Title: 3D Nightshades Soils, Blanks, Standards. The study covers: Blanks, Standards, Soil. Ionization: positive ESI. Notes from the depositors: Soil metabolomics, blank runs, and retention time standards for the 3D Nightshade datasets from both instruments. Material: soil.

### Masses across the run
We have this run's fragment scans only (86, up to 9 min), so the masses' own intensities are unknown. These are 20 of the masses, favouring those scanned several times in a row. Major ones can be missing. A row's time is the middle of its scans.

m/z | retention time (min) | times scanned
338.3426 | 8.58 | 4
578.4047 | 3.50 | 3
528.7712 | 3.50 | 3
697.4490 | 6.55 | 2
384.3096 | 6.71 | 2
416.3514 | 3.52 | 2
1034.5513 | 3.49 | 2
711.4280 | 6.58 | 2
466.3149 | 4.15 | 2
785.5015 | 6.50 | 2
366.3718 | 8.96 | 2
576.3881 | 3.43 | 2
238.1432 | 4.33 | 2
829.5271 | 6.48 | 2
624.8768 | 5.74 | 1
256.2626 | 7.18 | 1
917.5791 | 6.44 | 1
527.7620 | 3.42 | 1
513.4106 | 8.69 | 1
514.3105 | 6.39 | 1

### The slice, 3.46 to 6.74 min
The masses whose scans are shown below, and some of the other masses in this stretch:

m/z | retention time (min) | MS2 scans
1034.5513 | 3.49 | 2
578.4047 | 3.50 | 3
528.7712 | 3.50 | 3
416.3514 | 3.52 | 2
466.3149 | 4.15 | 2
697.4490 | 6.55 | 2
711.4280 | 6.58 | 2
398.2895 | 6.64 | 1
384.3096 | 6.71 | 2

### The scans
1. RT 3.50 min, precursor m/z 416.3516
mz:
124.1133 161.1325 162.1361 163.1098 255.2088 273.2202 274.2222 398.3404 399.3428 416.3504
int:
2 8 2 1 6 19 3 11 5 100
[M+H]+ of C27H45NO2. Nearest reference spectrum Tomatidine, CC1CCC2(NC1)OC1CC3C4CCC5CC(O)CCC5(C)C4CCC3(C)C1C2C; the fit is partial, so an isomer is as likely. (Steroids and steroid derivatives).
Assigned peaks:
  m/z 161.1325 C12H17+
  m/z 255.2088 C19H27+
  m/z 273.2202 C19H29O+
  m/z 398.3404 C27H44NO+ (loss of H2O)
  m/z 416.3504 C27H46NO2+ precursor

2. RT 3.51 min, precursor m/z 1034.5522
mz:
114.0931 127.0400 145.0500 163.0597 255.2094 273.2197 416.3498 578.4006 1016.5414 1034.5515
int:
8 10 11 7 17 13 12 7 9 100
[M+H]+ of C50H83NO21. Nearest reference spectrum Tomatine, O1C(CO)C(O)C(OC2OCC(O)C(O)C2O)C(OC2OC(CO)C(O)C(O)C2O)C1OC1C(CO)OC(OC2CCC3(C)C(CCC4C3CCC3(C)C4CC4OC5(CCC(C)CN5)C(C)C43)C2)C(O)C1O; the fit is partial, so an isomer is as likely. Belongs to Lipids and lipid-like molecules > Steroids and steroid derivatives.
Assigned peaks:
  m/z 127.0400 C6H7O3+
  m/z 145.0500 C6H9O4+
  m/z 163.0597 C6H11O5+
  m/z 255.2094 C19H27+
  m/z 273.2197 C19H29O+
  m/z 416.3498 C27H46NO2+
  m/z 578.4006 C33H56NO7+
  m/z 1016.5414 C50H82NO20+ (loss of H2O)
  m/z 1034.5515 C50H84NO21+ precursor

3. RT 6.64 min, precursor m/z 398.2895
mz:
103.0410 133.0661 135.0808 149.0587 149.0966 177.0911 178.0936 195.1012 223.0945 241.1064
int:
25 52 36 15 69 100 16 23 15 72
Ion formula C22H40NO5+; adduct and structure open. Estimated probability 0.93. Class: Benzene and substituted derivatives.
Assigned peaks:
  m/z 133.0661 C9H9O+
  m/z 135.0808 C9H11O+
  m/z 149.0587 C9H9O2+
  m/z 149.0966 C10H13O+
  m/z 177.0911 C11H13O2+
  m/z 195.1012 C11H15O3+
  m/z 241.1064 C12H17O5+

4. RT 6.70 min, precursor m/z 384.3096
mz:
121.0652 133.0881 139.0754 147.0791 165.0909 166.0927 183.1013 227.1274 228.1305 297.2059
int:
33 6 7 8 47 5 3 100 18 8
C22H42NO4+; most likely C22H38O4 as [M+NH4]+. No structure assigned. Estimated probability 0.95.
Assigned peaks:
  m/z 121.0652 C8H9O+
  m/z 139.0754 C8H11O2+
  m/z 147.0791 C10H11O+
  m/z 165.0909 C10H13O2+
  m/z 227.1274 C12H19O4+
  m/z 297.2059 C17H29O4+ (loss of C5H13N)

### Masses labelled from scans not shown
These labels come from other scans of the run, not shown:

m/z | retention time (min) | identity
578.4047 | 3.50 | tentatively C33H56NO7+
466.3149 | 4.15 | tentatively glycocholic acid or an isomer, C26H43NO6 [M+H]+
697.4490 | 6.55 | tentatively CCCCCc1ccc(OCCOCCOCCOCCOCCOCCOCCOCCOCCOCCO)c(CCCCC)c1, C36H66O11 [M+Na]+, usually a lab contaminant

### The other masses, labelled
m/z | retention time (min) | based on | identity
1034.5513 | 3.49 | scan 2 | tentatively Tomatine or an isomer, C50H83NO21 [M+H]+
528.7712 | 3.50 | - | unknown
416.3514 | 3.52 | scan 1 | tentatively Tomatidine or an isomer, C27H45NO2 [M+H]+
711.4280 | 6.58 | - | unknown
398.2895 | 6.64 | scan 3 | C22H40NO5+
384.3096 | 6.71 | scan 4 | probably C22H38O4 [M+NH4]+